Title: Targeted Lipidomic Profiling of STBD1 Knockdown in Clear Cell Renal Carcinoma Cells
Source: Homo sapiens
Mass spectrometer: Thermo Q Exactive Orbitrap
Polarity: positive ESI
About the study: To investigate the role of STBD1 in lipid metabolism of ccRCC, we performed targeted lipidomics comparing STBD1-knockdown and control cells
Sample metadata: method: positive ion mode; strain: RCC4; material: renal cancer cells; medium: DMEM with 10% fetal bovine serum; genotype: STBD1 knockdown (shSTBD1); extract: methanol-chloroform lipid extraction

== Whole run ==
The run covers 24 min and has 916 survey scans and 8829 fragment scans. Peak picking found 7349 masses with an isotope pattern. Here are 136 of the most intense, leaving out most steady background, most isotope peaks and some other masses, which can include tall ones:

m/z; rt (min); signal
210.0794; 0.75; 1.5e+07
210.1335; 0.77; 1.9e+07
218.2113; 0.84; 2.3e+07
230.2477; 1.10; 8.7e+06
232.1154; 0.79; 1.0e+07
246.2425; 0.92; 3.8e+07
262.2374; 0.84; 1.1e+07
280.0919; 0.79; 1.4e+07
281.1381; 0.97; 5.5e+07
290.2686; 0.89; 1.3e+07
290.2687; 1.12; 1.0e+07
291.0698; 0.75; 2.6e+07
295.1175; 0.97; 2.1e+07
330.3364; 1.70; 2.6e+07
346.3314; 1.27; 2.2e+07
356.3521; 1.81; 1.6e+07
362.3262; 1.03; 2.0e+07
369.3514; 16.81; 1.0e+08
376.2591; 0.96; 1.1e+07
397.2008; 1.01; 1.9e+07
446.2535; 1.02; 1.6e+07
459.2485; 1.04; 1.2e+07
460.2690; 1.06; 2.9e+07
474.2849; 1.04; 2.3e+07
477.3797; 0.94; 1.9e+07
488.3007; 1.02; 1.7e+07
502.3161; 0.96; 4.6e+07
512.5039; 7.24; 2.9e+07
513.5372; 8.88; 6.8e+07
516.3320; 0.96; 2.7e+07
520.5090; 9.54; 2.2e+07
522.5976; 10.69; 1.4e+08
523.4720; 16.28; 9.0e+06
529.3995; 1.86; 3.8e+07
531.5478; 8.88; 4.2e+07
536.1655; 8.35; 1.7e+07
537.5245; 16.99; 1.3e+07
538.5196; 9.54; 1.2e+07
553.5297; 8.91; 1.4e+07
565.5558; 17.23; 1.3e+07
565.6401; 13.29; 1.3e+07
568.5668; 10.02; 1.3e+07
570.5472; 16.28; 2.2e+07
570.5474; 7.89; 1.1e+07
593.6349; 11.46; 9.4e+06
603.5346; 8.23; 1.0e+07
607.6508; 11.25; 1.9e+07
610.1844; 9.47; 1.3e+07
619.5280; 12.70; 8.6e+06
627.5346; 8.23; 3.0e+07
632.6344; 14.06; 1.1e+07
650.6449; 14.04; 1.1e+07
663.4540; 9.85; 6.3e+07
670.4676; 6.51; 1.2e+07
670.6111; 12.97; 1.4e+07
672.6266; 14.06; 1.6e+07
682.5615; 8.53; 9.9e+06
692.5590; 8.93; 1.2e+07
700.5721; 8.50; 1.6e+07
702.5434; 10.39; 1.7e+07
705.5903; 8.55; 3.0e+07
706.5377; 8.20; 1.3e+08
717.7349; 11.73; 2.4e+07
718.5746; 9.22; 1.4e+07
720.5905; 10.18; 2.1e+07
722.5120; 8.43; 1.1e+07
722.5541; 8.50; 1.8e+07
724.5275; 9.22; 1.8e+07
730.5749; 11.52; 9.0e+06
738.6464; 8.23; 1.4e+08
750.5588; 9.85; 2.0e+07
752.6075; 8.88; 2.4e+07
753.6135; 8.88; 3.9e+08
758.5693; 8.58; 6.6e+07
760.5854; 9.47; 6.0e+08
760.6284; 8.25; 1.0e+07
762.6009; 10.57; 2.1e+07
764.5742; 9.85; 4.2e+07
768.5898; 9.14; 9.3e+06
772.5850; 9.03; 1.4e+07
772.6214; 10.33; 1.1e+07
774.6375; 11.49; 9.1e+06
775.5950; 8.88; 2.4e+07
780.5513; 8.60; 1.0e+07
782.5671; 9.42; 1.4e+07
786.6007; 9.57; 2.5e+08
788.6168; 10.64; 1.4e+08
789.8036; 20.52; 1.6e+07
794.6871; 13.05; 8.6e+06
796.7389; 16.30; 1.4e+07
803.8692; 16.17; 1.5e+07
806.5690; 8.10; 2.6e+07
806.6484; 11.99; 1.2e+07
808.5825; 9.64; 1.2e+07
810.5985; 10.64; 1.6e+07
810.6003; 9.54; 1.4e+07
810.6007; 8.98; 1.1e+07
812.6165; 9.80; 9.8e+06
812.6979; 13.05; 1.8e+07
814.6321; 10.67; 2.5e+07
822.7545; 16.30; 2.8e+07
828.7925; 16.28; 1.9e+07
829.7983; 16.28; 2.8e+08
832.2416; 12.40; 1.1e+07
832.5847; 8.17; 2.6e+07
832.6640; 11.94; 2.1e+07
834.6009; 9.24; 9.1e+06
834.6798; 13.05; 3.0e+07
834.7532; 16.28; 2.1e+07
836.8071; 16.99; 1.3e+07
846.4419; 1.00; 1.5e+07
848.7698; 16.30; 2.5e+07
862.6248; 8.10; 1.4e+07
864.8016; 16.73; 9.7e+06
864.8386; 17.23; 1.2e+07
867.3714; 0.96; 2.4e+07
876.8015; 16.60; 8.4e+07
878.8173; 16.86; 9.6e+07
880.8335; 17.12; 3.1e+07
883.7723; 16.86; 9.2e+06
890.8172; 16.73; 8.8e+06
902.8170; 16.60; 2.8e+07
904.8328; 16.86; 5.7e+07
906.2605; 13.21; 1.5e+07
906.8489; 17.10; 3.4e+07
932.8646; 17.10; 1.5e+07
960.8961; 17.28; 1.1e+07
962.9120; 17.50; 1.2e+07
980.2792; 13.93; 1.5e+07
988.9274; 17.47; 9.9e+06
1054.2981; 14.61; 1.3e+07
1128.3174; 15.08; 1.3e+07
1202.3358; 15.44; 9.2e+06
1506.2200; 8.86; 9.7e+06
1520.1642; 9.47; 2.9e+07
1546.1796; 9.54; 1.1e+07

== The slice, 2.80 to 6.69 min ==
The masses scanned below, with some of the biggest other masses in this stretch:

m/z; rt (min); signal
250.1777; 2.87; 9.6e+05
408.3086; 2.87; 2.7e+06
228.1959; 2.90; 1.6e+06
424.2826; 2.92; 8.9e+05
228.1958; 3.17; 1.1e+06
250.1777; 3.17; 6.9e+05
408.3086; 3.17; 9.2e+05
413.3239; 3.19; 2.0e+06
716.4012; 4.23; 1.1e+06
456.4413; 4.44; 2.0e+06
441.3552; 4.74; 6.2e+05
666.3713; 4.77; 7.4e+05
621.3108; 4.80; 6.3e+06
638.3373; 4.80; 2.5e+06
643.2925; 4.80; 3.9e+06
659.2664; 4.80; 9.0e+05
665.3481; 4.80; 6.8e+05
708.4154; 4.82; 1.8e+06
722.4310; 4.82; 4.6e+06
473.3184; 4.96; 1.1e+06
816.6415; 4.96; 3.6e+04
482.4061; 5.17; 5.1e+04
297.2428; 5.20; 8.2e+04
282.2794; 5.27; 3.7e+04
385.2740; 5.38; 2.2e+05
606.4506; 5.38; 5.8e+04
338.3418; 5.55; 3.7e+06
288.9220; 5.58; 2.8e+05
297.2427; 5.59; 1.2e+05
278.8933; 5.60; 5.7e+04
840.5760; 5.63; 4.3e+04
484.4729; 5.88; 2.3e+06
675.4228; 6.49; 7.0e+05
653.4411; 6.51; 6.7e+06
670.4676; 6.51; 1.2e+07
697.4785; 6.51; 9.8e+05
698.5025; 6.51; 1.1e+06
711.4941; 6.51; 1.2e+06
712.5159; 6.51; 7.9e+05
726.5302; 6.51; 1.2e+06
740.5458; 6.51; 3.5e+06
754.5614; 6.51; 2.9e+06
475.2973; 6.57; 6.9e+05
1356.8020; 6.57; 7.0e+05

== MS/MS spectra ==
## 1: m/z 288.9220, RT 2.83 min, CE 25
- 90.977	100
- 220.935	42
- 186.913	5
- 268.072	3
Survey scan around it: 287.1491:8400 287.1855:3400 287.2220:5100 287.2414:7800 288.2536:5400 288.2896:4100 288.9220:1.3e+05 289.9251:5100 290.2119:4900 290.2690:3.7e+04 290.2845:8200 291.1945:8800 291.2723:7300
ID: Reads as inorganic or metal-containing ion.

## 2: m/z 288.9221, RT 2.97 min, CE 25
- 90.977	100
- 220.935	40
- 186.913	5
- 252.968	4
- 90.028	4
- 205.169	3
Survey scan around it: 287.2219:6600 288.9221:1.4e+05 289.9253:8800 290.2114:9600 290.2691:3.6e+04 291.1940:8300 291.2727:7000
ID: Reads as inorganic or metal-containing ion.

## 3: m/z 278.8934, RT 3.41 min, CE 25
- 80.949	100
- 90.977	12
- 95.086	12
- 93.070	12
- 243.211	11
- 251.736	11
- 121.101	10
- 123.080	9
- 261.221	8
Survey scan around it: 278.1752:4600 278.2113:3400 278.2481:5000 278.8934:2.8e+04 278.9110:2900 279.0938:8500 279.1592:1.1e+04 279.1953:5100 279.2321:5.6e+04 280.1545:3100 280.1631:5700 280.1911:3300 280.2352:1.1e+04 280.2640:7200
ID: Not annotated. The spectrum may be mixed.

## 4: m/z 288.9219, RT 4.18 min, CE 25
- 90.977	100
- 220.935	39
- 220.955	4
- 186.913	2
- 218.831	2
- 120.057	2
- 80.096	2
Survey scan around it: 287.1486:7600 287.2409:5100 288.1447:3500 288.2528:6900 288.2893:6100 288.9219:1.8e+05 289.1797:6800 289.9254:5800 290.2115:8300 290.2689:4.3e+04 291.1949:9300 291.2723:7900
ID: Reads as inorganic or metal-containing ion.

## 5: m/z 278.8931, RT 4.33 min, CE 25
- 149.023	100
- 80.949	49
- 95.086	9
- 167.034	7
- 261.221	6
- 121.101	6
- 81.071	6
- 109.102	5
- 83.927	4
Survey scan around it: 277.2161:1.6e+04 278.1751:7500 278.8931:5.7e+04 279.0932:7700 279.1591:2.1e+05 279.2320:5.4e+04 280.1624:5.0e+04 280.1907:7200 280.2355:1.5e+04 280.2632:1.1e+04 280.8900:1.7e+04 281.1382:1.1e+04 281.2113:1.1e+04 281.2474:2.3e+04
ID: Not annotated. The spectrum may be mixed.

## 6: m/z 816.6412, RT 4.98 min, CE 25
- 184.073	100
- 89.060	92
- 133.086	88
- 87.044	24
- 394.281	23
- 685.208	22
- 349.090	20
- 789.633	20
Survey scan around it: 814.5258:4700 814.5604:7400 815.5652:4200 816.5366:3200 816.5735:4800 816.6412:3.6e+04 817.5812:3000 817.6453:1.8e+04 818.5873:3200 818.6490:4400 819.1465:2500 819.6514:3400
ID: Losses from the precursor: HCN to 789.633. Fragments with one fitting formula: 133.086 C6H13O3+, 89.060 C4H9O2+, 87.044 C4H7O2+.

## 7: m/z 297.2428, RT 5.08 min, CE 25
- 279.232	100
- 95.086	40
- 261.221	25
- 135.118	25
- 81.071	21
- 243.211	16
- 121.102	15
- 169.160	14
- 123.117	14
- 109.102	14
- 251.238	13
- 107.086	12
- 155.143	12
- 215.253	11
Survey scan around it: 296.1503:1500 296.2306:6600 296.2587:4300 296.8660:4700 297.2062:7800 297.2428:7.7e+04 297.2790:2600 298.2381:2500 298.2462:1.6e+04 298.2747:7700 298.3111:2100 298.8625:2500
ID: Composition C18H33O3+; not identified further.
Assigned peaks: 279.232 C18H31O2+ loss of H2O | 251.238 C17H31O+ loss of CH2O2 | 169.160 C11H21O+ | 155.143 C10H19O+ | 135.118 C10H15+ | 123.117 C9H15+ | 121.102 C9H13+ | 109.102 C8H13+ | 107.086 C8H11+ | 95.086 C7H11+ | 81.071 C6H9+

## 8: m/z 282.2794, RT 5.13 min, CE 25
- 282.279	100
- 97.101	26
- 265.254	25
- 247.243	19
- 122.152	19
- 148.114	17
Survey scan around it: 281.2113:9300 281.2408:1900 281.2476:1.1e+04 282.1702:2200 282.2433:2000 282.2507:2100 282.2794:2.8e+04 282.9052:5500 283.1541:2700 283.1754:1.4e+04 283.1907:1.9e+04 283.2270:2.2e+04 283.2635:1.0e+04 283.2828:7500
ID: Composition C18H36NO+; not identified further.
Assigned peaks: 282.279 C18H36NO+ (precursor) | 265.254 C18H33O+ loss of NH3 | 247.243 C18H31+ loss of H2O + NH3 | 97.101 C7H13+

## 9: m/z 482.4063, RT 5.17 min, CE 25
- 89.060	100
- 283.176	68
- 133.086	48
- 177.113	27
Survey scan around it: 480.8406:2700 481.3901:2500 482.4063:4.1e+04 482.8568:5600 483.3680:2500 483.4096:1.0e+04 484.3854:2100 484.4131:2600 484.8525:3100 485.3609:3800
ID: Ion C25H56NO7+, likely [M+NH4]+ of C25H52O7; structure open. Likely class: Organooxygen compounds.
Assigned peaks: 283.176 C12H27O7+
Chance of each structure for C25H52O7 [M+NH4]+: CCCCCCCCCCCCCOCCOCCOCCOCCOCCOCCO (28%) | CCCCCCCCCCCC(C)OCCOCCOCCOCCOCCOCCO (in silico) (6%) | not listed (66%)

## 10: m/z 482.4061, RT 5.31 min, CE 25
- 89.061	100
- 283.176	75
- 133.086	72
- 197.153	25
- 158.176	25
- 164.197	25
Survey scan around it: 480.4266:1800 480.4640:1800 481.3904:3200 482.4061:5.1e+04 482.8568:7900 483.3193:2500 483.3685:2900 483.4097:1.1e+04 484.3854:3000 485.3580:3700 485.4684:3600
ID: Ion C25H56NO7+, likely [M+NH4]+ of C25H52O7; structure open.
Assigned peaks: 283.176 C12H27O7+

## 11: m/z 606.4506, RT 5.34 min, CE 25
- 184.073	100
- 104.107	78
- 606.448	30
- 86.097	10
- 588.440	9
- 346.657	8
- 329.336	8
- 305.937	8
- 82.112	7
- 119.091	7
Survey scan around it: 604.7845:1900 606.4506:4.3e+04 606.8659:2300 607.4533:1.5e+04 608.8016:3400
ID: Fragments are those of a lysophosphatidylcholine. Mass fits LPC 24:1, C32H64NO7P, as [M+H]+.
Assigned peaks: 606.448 C32H65NO7P+ (precursor) | 588.440 C32H63NO6P+ loss of H2O | 184.073 C5H15NO4P+ | 104.107 C5H14NO+ | 86.097 C5H12N+

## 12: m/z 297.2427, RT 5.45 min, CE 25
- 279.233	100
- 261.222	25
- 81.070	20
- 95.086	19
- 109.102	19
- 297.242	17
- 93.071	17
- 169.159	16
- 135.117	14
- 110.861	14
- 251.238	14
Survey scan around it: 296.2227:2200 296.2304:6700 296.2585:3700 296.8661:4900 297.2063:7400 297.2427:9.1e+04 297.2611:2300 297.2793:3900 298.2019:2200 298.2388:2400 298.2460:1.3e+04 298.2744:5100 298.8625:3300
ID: Composition C18H33O3+; not identified further.
Assigned peaks: 297.242 C18H33O3+ (precursor) | 279.233 C18H31O2+ loss of H2O | 261.222 C18H29O+ loss of 2 H2O | 251.238 C17H31O+ loss of CH2O2 | 169.159 C11H21O+ | 135.117 C10H15+ | 109.102 C8H13+ | 95.086 C7H11+ | 93.071 C7H9+ | 81.070 C6H9+

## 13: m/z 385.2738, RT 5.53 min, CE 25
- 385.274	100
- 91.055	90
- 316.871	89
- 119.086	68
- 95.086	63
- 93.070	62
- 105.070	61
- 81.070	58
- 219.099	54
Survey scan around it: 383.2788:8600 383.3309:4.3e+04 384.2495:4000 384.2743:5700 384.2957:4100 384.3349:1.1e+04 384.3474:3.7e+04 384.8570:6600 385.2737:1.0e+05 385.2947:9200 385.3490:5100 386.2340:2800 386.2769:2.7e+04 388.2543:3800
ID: Composition C25H37O3+; not identified further. Possibly formed in the source.
Assigned peaks: 385.274 C25H37O3+ (precursor) | 119.086 C9H11+ | 105.070 C8H9+ | 95.086 C7H11+ | 93.070 C7H9+ | 91.055 C7H7+ | 81.070 C6H9+

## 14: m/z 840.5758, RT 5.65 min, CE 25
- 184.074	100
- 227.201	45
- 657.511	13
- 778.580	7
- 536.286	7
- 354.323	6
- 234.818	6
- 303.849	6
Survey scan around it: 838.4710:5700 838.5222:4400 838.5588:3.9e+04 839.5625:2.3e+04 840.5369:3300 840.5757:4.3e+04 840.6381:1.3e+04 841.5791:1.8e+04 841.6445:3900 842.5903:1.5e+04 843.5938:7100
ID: Tentative composition C46H83NO10P+.
Assigned peaks: 778.580 C45H81NO7P+ loss of CH2O3 | 184.074 C5H15NO4P+

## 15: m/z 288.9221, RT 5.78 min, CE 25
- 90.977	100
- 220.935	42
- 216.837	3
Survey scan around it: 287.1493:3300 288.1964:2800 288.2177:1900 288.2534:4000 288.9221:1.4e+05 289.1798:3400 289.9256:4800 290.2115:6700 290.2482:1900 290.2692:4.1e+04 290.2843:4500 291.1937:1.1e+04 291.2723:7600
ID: Reads as inorganic or metal-containing ion. This scan alone may not settle the call.

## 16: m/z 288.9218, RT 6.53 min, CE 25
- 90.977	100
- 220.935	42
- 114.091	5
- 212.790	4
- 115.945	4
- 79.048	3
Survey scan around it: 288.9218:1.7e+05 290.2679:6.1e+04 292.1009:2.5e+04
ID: Reads as inorganic or metal-containing ion.

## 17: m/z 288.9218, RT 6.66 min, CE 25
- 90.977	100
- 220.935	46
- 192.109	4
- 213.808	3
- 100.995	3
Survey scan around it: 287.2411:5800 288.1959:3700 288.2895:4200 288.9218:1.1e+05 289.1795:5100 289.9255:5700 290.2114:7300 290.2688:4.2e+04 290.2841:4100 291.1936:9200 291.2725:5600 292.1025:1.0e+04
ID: Reads as inorganic or metal-containing ion.

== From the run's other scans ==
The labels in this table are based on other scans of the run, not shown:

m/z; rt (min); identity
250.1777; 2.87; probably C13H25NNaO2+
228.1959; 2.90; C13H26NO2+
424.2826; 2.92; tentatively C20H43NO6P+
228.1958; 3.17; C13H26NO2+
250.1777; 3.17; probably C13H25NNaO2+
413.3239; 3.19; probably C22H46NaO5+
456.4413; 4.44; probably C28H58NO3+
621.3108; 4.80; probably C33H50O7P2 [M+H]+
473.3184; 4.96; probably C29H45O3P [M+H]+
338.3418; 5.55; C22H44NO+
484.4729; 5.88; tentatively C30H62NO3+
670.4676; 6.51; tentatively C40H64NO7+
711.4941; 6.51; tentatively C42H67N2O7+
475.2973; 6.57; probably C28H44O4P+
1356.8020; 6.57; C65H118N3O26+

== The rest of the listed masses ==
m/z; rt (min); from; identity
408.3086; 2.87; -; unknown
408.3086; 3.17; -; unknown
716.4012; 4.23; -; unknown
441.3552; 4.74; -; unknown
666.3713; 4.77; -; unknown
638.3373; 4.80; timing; probably [M+NH4]+ of the molecule that gives 621.3108 (C33H50O7P2)
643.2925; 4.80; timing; probably [M+Na]+ of the molecule that gives 621.3108 (C33H50O7P2)
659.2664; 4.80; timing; probably [M+K]+ of the molecule that gives 621.3108 (C33H50O7P2)
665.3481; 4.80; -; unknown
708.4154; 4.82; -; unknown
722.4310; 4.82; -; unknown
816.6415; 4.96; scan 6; unknown
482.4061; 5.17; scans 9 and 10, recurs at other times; probably C25H52O7 [M+NH4]+ (perhaps background, or a peak's tail)
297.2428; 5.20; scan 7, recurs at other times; C18H33O3+ (perhaps background, or a peak's tail)
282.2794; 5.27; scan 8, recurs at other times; C18H36NO+ (perhaps background, or a peak's tail)
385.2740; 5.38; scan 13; C25H37O3+
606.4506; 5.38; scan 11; LPC 24:1, C32H64NO7P [M+H]+
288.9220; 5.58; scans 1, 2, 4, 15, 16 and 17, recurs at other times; probably an inorganic or metal-containing ion (perhaps background, or a peak's tail)
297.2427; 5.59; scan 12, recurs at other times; C18H33O3+ (perhaps background, or a peak's tail)
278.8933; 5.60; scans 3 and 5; unknown
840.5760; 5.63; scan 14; tentatively C46H83NO10P+
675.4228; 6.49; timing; probably [M+Na]+ of the molecule that gives 670.4676 (tentatively C40H60O7)
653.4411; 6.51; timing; probably [M+H]+ of the molecule that gives 670.4676 (tentatively C40H60O7)
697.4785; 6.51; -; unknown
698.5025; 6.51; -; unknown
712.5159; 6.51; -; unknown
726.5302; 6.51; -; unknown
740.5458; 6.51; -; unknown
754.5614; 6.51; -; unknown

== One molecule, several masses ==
- At 4.80 min, 4 masses probably come from one molecule, C33H50O7P2: 621.3108 [M+H]+, 643.2925 [M+Na]+, 638.3373 [M+NH4]+ and 659.2664 [M+K]+.
- At 6.51 min, 3 masses probably come from one molecule, C40H60O7: 670.4676 [M+NH4]+, 653.4411 [M+H]+ and 675.4228 [M+Na]+.